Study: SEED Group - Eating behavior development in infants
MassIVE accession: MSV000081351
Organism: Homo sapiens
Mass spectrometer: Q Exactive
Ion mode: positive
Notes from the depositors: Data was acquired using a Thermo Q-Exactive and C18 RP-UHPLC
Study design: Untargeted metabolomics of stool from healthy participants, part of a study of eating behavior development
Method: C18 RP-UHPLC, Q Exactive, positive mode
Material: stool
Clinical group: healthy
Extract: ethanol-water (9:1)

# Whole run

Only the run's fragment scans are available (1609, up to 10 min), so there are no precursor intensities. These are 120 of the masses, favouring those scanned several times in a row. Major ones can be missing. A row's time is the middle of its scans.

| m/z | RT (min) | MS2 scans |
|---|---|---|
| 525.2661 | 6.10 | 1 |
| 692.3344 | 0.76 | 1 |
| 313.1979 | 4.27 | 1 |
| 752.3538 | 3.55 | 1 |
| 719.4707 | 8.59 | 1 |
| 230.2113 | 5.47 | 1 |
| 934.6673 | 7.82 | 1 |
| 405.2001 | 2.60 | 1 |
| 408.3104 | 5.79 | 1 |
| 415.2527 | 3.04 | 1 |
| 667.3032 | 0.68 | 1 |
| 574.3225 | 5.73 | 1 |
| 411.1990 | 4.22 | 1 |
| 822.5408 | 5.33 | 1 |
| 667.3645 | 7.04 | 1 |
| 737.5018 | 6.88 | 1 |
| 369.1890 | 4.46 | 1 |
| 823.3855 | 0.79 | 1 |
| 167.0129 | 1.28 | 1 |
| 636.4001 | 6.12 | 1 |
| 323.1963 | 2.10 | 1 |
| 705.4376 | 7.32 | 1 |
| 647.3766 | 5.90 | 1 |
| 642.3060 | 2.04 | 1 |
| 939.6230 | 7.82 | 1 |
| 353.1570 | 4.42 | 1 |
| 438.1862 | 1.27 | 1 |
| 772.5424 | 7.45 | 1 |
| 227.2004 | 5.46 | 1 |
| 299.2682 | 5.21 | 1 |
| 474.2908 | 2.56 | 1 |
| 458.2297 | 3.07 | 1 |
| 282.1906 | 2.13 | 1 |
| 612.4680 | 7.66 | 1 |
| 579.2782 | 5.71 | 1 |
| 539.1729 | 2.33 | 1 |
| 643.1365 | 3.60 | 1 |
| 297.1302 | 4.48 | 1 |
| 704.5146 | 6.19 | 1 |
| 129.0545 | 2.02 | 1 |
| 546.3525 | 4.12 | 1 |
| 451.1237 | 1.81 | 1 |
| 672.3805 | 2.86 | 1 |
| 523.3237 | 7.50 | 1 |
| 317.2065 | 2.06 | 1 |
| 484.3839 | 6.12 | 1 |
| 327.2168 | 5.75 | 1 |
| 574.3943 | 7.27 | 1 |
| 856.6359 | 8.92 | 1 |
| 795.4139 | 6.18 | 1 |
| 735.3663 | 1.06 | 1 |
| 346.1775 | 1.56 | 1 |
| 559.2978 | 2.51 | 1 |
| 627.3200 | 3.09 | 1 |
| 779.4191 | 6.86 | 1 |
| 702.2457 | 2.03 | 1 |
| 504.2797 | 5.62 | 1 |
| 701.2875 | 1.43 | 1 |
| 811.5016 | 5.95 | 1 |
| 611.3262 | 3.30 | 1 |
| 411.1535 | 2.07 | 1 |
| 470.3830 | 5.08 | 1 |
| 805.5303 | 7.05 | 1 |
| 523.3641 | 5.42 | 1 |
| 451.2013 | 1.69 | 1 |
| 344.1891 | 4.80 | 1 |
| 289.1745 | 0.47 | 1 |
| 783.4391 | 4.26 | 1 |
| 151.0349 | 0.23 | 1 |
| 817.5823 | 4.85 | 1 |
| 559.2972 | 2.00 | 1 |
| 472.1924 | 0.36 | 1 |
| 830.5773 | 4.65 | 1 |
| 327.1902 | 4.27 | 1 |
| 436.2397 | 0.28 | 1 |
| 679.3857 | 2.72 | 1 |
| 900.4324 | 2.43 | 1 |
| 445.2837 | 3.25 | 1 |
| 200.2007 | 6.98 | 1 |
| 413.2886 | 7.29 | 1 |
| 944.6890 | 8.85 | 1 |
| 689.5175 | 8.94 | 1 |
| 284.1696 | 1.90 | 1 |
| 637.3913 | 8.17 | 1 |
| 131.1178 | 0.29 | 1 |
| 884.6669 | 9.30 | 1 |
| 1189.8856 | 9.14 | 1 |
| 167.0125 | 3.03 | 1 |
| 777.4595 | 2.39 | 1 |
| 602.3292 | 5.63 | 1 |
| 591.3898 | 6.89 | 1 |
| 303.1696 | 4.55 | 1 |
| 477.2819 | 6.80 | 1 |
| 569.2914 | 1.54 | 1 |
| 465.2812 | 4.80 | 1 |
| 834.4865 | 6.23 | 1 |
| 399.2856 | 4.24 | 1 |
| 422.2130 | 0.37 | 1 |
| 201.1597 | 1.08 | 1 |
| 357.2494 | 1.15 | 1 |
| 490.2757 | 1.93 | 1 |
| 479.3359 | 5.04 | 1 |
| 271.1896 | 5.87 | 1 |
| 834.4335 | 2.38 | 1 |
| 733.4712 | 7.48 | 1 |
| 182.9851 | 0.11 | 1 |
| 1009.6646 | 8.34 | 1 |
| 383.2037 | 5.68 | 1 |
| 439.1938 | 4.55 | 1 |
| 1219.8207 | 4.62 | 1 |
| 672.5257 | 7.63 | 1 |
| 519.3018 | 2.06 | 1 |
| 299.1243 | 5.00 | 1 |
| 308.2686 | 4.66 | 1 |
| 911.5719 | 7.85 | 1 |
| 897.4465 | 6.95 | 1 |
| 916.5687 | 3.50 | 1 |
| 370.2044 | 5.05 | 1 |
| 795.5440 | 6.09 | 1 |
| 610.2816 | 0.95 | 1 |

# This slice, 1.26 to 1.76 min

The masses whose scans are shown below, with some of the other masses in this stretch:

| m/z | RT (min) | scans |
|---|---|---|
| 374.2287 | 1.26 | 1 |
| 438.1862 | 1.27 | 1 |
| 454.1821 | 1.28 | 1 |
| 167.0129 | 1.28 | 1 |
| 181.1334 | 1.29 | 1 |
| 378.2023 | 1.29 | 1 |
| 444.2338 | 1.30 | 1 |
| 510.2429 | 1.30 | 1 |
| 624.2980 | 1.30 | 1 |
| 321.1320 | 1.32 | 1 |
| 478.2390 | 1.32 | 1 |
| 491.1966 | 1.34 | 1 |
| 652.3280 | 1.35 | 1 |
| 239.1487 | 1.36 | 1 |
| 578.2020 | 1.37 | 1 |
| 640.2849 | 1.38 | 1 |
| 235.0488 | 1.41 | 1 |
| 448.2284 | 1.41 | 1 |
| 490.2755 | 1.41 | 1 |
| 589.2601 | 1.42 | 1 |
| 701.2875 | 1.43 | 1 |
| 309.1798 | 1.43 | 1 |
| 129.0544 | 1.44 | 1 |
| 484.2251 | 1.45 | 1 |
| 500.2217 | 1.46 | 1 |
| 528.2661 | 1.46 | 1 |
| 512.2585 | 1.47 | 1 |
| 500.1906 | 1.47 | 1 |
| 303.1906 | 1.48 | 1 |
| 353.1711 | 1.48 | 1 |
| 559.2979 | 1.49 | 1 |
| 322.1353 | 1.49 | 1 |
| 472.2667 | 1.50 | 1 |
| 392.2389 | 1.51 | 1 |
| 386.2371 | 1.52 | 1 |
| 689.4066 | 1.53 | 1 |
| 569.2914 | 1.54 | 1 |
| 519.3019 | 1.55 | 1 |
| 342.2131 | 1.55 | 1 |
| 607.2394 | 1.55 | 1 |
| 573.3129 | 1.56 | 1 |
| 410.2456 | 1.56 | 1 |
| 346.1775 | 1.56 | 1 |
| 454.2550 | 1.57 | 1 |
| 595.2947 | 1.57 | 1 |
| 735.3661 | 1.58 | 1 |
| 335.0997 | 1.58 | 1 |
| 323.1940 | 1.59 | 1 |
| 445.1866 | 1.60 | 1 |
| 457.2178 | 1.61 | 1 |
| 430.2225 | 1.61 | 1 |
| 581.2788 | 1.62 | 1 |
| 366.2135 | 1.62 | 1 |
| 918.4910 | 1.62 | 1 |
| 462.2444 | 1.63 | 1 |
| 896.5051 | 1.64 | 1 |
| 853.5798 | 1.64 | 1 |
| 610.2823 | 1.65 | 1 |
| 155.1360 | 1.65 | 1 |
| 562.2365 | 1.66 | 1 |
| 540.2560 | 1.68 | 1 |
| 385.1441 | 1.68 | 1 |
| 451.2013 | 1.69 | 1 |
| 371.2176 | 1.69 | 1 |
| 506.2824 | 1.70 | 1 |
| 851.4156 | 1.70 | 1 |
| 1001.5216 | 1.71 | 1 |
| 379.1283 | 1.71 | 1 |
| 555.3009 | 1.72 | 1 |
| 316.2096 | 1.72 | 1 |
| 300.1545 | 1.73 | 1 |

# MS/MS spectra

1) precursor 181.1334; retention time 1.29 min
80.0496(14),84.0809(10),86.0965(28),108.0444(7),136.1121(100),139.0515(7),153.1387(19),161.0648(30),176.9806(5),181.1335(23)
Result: C10H17N2O+; most likely C10H16N2O as [M+H]+. No structure assigned. (p = 0.79).
Peaks: 80.0496 = C5H6N+; 84.0809 = C5H10N+ (C5H7NO lost); 86.0965 = C5H12N+ (C5H5NO lost); 108.0444 = C6H6NO+ (C4H11N lost); 136.1121 = C9H14N+ (CH3NO lost); 153.1387 = C9H17N2+ (CO lost); 181.1335 = C10H17N2O+ (precursor)
Chance of each structure for C10H16N2O [M+H]+: NCCCCCn1cccc1C=O (in silico) 0.19; none of these 0.81

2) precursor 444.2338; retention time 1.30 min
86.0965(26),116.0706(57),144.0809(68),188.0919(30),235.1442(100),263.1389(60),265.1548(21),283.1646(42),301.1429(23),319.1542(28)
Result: Tentative formulas, best first: C20H34N3O8+, score 0.54. The first would be C20H33N3O8 as [M+H]+. Assuming C20H34N3O8+: peaks explained: 319.1542 C18H23O5+, 301.1429 C18H21O4+, 283.1646 C14H23N2O4+, 265.1548 C14H21N2O3+, 263.1389 C14H19N2O3+, 235.1442 C13H19N2O2+, 188.0919 C8H14NO4+, 144.0809 C10H10N+, 116.0706 C5H10NO2+, 86.0965 C5H12N+.

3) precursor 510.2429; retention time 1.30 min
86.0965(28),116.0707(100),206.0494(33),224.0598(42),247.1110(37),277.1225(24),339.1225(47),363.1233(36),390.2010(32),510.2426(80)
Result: Small ions: 116.0707 C5H10NO2+, 86.0965 C5H12N+.

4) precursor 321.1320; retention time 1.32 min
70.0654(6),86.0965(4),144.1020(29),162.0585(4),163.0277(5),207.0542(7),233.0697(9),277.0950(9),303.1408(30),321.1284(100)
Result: Small ions: 144.1020 C7H14NO2+, 86.0965 C5H12N+, 70.0654 C4H8N+.

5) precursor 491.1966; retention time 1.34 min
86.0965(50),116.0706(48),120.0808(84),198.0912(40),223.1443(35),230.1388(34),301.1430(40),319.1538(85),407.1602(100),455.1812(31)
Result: Small ions: 120.0808 C8H10N+, 116.0706 C5H10NO2+, 86.0965 C5H12N+.

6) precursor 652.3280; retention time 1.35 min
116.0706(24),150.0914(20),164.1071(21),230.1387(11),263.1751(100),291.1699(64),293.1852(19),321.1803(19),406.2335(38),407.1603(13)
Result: Small ions: 164.1071 C10H14NO+, 150.0914 C9H12NO+, 116.0706 C5H10NO2+.

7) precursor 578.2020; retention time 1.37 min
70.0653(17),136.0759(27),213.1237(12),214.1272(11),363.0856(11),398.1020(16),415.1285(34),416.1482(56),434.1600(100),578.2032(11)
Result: Mass differences fit C6H10O5 to 416.1482. Small ions: 136.0759 C8H10NO+, 70.0653 C4H8N+.

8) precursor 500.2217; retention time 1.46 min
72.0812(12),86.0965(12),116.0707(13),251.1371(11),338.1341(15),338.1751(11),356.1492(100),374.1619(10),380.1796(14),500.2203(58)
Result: Ion formula probably C20H35N3NaO10+.

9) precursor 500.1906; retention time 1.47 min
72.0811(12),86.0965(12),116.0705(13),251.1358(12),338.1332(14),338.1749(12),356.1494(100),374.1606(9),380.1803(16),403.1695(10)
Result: Small ions: 116.0705 C5H10NO2+, 86.0965 C5H12N+, 72.0811 C4H10N+.

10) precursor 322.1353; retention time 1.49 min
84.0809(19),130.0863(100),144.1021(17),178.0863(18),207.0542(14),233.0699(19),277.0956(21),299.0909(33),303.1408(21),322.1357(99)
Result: Small ions: 84.0809 C5H10N+.

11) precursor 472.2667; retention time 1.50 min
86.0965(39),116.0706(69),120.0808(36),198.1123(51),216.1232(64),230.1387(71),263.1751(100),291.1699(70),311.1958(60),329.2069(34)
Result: Ion formula probably C22H38N3O8+. This ion alone may not settle the call. (p = 0.56).
Peaks: 86.0965 = C5H12N+; 116.0706 = C5H10NO2+; 120.0808 = C8H10N+; 198.1123 = C10H16NO3+; 216.1232 = C10H18NO4+; 230.1387 = C11H20NO4+; 263.1751 = C15H23N2O2+; 291.1699 = C16H23N2O3+; 311.1958 = C16H27N2O4+; 329.2069 = C16H29N2O5+

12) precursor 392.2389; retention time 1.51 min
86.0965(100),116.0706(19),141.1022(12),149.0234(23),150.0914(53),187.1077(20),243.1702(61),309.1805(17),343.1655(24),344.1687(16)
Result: Ion formula probably C17H34N3O7+. This ion alone may not settle the call. (p = 0.77).
Peaks: 86.0965 = C5H12N+; 116.0706 = C5H10NO2+; 141.1022 = C7H13N2O+; 149.0234 = C8H5O3+; 150.0914 = C9H12NO+; 187.1077 = C8H15N2O3+; 243.1702 = C12H23N2O3+; 309.1805 = C16H25N2O4+

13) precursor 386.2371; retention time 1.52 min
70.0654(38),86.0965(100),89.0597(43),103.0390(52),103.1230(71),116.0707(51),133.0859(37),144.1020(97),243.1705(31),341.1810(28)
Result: Ion formula probably C16H36NO9+. A better scan would help confirm this. (p = 0.82).
Peaks: 89.0597 = C4H9O2+; 103.0390 = C4H7O3+; 341.1810 = C14H29O9+ (C2H7N lost)

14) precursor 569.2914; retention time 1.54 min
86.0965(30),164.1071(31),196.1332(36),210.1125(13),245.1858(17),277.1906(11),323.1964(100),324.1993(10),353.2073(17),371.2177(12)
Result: Mass differences fit C12H20O10 to 245.1858. Small ions: 164.1071 C10H14NO+, 86.0965 C5H12N+.

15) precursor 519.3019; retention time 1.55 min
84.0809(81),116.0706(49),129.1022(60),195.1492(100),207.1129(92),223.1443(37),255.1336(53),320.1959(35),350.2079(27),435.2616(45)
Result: C23H43N4O9+; most likely C23H42N4O9 as [M+H]+. No structure assigned. (p = 0.79).
Peaks: 84.0809 = C5H10N+; 116.0706 = C5H10NO2+; 129.1022 = C6H13N2O+; 195.1492 = C11H19N2O+; 207.1129 = C11H15N2O2+; 223.1443 = C12H19N2O2+; 255.1336 = C12H19N2O4+; 350.2079 = C20H30O5+•; 435.2616 = C22H35N4O5+

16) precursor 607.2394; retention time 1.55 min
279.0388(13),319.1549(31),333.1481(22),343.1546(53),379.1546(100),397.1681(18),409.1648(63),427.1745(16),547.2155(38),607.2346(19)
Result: Ion formula probably C30H39O13+. (p = 0.81).
Peaks: 319.1549 = C18H23O5+; 333.1481 = C22H21O3+; 343.1546 = C20H23O5+; 379.1546 = C23H23O5+; 409.1648 = C24H25O6+; 427.1745 = C24H27O7+; 547.2155 = C28H35O11+ (C2H4O2 lost); 607.2346 = C30H39O13+ (precursor)

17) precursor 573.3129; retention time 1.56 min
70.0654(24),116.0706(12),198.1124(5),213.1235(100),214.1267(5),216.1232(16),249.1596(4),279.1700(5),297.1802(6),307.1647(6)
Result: Ion formula probably C26H45N4O10+. (p = 0.88).
Peaks: 70.0654 = C4H8N+; 116.0706 = C5H10NO2+; 198.1124 = C10H16NO3+; 213.1235 = C10H17N2O3+; 216.1232 = C10H18NO4+; 279.1700 = C15H23N2O3+; 297.1802 = C15H25N2O4+; 307.1647 = C16H23N2O4+

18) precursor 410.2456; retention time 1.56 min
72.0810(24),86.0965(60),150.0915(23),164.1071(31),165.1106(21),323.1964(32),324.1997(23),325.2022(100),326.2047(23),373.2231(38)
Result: Tentative formulas, best first: C22H37NO4P+, score 0.11. Small ions: 164.1071 C10H14NO+, 150.0915 C9H12NO+, 86.0965 C5H12N+, 72.0810 C4H10N+.

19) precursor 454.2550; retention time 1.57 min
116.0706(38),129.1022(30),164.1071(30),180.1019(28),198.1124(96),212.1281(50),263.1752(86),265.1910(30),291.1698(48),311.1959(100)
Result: Tentative formulas, best first: C22H36N3O7+, score 0.74. The first would be C22H35N3O7 as [M+H]+. Assuming C22H36N3O7+: peaks explained: 311.1959 C16H27N2O4+, 291.1698 C16H23N2O3+, 265.1910 C15H25N2O2+, 263.1752 C15H23N2O2+, 212.1281 C11H18NO3+, 198.1124 C10H16NO3+, 180.1019 C10H14NO2+, 164.1071 C10H14NO+, 129.1022 C6H13N2O+, 116.0706 C5H10NO2+.

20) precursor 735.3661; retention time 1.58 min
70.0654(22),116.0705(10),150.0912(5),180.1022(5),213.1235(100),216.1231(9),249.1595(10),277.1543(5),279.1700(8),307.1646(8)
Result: Small ions: 116.0705 C5H10NO2+, 70.0654 C4H8N+.

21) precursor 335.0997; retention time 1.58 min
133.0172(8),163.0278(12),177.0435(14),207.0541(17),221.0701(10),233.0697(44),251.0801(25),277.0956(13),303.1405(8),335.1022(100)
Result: Reads as metal adduct ion. (p = 0.61)

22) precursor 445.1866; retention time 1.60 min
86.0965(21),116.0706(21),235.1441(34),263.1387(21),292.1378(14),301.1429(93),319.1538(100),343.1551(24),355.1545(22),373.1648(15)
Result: Small ions: 116.0706 C5H10NO2+, 86.0965 C5H12N+.

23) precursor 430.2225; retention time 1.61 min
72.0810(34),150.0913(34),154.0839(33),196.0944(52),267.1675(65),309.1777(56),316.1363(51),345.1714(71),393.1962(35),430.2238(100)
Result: Small ions: 150.0913 C9H12NO+, 72.0810 C4H10N+.

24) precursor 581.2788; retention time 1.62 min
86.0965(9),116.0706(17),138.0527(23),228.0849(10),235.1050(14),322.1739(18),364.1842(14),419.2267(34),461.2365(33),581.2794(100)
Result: C25H42N4NaO10+; most likely C25H42N4O10 as [M+Na]+. No structure assigned. (p = 0.78).
Peaks: 86.0965 = C5H12N+; 116.0706 = C5H10NO2+; 138.0527 = C5H9NNaO2+; 228.0849 = C8H15NNaO5+; 235.1050 = C10H16N2NaO3+; 322.1739 = C14H25N3NaO4+; 364.1842 = C16H27N3NaO5+; 419.2267 = C19H32N4NaO5+; 581.2794 = C25H42N4NaO10+ (precursor)

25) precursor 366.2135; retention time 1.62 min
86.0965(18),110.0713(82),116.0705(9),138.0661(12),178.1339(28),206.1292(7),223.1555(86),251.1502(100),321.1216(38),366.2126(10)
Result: C17H28N5O4+; most likely C17H27N5O4 as [M+H]+. No structure assigned. (p = 0.97). Class: Carboxylic acids and derivatives.
Peaks: 86.0965 = C5H12N+; 110.0713 = C5H8N3+; 116.0705 = C5H10NO2+; 138.0661 = C6H8N3O+; 178.1339 = C10H16N3+; 206.1292 = C11H16N3O+; 223.1555 = C11H19N4O+; 251.1502 = C12H19N4O2+; 366.2126 = C17H28N5O4+ (precursor)
Chance of each structure for C17H27N5O4 [M+H]+: CCC(C)C(NC(=O)C(N)Cc1cnc[nH]1)C(=O)N1CCCC1C(=O)O 0.17; CC(C)CC(NC(=O)C(N)Cc1cnc[nH]1)C(=O)N1CCCC1C(=O)O 0.16; none of these 0.67

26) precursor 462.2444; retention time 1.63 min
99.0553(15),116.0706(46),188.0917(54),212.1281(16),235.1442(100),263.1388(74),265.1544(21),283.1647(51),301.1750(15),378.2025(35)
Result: C20H36N3O9+; most likely C20H35N3O9 as [M+H]+. No structure assigned. (p = 0.88).
Peaks: 99.0553 = C4H7N2O+; 116.0706 = C5H10NO2+; 188.0917 = C8H14NO4+; 212.1281 = C11H18NO3+; 235.1442 = C13H19N2O2+; 265.1544 = C14H21N2O3+; 283.1647 = C14H23N2O4+; 301.1750 = C14H25N2O5+; 378.2025 = C19H28N3O5+
Chance of each structure for C20H35N3O9 [M+H]+: CC(C)CC(NC(=O)C(C)NCC(=O)C(O)C(O)C(O)CO)C(=O)N1CCCC1C(=O)O (in silico) 0.07; CCC(C)C(NC(=O)C(C)NCC(=O)C(O)C(O)C(O)CO)C(=O)N1CCCC1C(=O)O (in silico) 0.05; none of these 0.88

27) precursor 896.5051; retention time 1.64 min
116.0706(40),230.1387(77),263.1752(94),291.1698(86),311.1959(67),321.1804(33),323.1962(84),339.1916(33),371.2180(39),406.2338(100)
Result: Small ions: 116.0706 C5H10NO2+.

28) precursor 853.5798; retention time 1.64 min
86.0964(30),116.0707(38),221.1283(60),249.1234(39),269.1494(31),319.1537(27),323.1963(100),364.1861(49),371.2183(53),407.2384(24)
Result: Small ions: 116.0707 C5H10NO2+, 86.0964 C5H12N+.

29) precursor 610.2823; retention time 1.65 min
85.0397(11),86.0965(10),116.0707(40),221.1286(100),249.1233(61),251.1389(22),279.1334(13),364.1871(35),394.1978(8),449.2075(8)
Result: Small ions: 116.0707 C5H10NO2+, 86.0965 C5H12N+, 85.0397 C3H5N2O+.

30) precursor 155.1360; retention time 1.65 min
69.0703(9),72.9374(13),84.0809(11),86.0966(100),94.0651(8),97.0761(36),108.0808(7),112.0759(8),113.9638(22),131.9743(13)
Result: Not annotated.

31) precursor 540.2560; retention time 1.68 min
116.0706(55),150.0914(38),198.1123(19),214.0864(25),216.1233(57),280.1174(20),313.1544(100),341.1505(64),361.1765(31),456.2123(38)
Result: C25H38N3O10+; most likely C25H37N3O10 as [M+H]+. No structure assigned. (p = 0.89). Class: Carboxylic acids and derivatives.
Peaks: 116.0706 = C5H10NO2+; 150.0914 = C9H12NO+; 198.1123 = C10H16NO3+; 214.0864 = C13H12NO2+; 216.1233 = C10H18NO4+; 280.1174 = C14H18NO5+; 313.1544 = C18H21N2O3+; 361.1765 = C19H25N2O5+; 456.2123 = C24H30N3O6+
Chance of each structure for C25H37N3O10 [M+H]+: CC(C)C(NCC(=O)C(O)C(O)C(O)CO)C(=O)NC(Cc1ccc(O)cc1)C(=O)N1CCCC1C(=O)O (in silico) 0.11; CC(C)C(NC(=O)C(Cc1ccc(O)cc1)NCC(=O)C(O)C(O)C(O)CO)C(=O)N1CCCC1C(=O)O (in silico) 0.06; none of these 0.83

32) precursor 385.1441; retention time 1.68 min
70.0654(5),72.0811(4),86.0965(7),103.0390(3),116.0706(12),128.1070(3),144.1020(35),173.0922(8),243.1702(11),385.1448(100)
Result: Ion formula probably C17H25N2O6S+. A better scan would help confirm this. (p = 0.51).
Peaks: 70.0654 = C4H8N+; 72.0811 = C4H10N+; 86.0965 = C5H12N+; 103.0390 = C4H7O3+; 116.0706 = C5H10NO2+; 128.1070 = C7H14NO+; 144.1020 = C7H14NO2+; 173.0922 = C7H13N2O3+; 385.1448 = C17H25N2O6S+ (precursor)

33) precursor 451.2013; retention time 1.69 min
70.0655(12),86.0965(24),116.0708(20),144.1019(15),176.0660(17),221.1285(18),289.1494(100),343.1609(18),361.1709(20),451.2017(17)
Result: Mass differences fit C6H10O5 to 289.1494. Small ions: 144.1019 C7H14NO2+, 116.0708 C5H10NO2+, 86.0965 C5H12N+, 70.0655 C4H8N+.

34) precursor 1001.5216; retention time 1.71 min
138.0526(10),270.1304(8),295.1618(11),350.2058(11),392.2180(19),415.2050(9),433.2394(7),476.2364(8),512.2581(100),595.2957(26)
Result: Ion formula probably C44H78N6NaO18+. This ion alone may not settle the call. (p = 0.66).
Peaks: 138.0526 = C5H9NNaO2+

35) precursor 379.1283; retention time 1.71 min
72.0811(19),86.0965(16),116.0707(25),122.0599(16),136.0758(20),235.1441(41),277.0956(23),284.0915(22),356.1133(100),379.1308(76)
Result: Small ions: 136.0758 C8H10NO+, 122.0599 C7H8NO+, 116.0707 C5H10NO2+, 86.0965 C5H12N+, 72.0811 C4H10N+.

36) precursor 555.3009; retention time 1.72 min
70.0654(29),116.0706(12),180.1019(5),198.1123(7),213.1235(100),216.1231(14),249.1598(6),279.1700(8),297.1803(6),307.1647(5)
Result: Ion formula probably C26H43N4O9+. (p = 0.69).
Peaks: 70.0654 = C4H8N+; 116.0706 = C5H10NO2+; 180.1019 = C10H14NO2+; 198.1123 = C10H16NO3+; 213.1235 = C10H17N2O3+; 216.1231 = C10H18NO4+; 249.1598 = C14H21N2O2+; 279.1700 = C15H23N2O3+; 297.1803 = C15H25N2O4+; 307.1647 = C16H23N2O4+

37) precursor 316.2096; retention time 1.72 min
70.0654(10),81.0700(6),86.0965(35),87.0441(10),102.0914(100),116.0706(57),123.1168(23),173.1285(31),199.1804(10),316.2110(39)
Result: Small ions: 123.1168 C9H15+, 116.0706 C5H10NO2+, 102.0914 C5H12NO+, 87.0441 C4H7O2+, 86.0965 C5H12N+, 81.0700 C6H9+, 70.0654 C4H8N+.

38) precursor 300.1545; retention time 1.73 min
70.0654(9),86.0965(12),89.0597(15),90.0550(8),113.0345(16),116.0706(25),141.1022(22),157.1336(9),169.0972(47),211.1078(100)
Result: Tentative formulas, best first: C13H22N3O5+, score 0.86. The first would be C13H21N3O5 as [M+H]+. Assuming C13H22N3O5+: assigned product ions: 211.1078 C10H15N2O3+, 169.0972 C8H13N2O2+, 157.1336 C8H17N2O+, 141.1022 C7H13N2O+, 116.0706 C5H10NO2+, 113.0345 C4H5N2O2+, 90.0550 C3H8NO2+, 89.0597 C4H9O2+, 86.0965 C5H12N+, 70.0654 C4H8N+.

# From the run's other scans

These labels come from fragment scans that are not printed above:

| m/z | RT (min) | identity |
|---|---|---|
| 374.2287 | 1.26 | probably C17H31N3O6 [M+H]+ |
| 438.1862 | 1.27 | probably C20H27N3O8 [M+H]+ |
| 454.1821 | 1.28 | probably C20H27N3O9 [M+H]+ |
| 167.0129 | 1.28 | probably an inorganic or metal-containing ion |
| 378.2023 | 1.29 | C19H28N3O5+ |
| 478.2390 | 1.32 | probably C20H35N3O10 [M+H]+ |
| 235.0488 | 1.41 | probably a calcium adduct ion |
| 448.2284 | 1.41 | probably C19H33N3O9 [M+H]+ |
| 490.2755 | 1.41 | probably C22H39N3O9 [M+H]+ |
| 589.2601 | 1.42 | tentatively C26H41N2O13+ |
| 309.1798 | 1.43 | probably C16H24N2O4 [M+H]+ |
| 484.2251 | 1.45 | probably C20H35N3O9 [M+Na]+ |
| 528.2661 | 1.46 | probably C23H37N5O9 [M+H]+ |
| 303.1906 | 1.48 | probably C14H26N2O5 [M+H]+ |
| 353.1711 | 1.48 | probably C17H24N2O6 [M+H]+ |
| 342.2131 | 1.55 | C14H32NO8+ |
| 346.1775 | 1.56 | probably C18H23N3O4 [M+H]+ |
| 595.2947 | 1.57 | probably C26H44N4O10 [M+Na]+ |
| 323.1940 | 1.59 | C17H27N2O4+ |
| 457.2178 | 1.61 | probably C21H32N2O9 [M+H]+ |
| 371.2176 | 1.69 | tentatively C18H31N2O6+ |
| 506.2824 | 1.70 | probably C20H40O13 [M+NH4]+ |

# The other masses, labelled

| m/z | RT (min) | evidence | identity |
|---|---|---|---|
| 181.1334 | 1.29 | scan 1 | probably C10H16N2O [M+H]+ |
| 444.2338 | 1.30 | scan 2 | not assigned |
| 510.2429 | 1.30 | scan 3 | not assigned |
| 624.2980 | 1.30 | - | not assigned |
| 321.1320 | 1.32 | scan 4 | not assigned |
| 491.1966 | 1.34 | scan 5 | not assigned |
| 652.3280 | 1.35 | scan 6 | not assigned |
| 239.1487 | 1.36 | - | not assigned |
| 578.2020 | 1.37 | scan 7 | not assigned |
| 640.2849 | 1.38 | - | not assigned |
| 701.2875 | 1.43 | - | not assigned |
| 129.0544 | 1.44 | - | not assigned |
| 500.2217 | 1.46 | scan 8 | tentatively C20H35N3NaO10+ |
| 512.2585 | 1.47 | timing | probably [M+Na]+ of the molecule that gives 490.2755 (C22H39N3O9) |
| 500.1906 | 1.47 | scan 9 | not assigned |
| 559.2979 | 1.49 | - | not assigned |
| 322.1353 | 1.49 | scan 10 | not assigned |
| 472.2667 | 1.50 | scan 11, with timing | probably [M+H-H2O]+ of the molecule that gives 490.2755 (C22H39N3O9) |
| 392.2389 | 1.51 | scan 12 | tentatively C17H34N3O7+ |
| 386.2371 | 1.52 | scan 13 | tentatively C16H36NO9+ |
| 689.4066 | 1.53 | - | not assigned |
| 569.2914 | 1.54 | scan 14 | not assigned |
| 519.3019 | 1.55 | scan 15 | probably C23H42N4O9 [M+H]+ |
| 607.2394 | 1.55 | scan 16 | tentatively C30H39O13+ |
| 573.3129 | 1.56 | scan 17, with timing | probably [M+H]+ of the molecule that gives 595.2947 (C26H44N4O10) |
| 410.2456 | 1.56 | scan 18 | not assigned |
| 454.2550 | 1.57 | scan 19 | not assigned |
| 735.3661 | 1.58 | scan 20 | not assigned |
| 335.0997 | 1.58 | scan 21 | probably a metal adduct ion |
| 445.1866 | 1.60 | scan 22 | not assigned |
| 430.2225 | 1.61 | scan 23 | not assigned |
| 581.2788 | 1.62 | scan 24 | probably C25H42N4O10 [M+Na]+ |
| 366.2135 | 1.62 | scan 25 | probably C17H27N5O4 [M+H]+ |
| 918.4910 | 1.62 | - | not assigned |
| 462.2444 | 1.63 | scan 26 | probably C20H35N3O9 [M+H]+ |
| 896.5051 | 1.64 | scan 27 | not assigned |
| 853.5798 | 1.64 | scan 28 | not assigned |
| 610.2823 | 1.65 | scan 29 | not assigned |
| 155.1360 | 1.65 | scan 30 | not assigned |
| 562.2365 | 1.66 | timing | probably [M+Na]+ of the molecule that gives 540.2560 (C25H37N3O10) |
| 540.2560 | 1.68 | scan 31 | probably C25H37N3O10 [M+H]+ |
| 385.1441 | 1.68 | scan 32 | tentatively C17H25N2O6S+ |
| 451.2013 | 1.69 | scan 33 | not assigned |
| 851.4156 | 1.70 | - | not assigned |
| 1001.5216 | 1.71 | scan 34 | tentatively C44H78N6NaO18+ |
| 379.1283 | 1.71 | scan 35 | not assigned |
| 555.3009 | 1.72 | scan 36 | tentatively C26H43N4O9+ |
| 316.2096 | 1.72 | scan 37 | not assigned |
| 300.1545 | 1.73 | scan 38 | not assigned |

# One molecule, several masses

- At 1.41 min, 3 masses probably come from one molecule, C22H39N3O9: 490.2755 [M+H]+, 512.2585 [M+Na]+ and 472.2667 [M+H-H2O]+.
- At 1.57 min, 2 masses probably come from one molecule, C26H44N4O10: 595.2947 [M+Na]+ and 573.3129 [M+H]+.
- At 1.68 min, 2 masses probably come from one molecule, C25H37N3O10: 540.2560 [M+H]+ and 562.2365 [M+Na]+.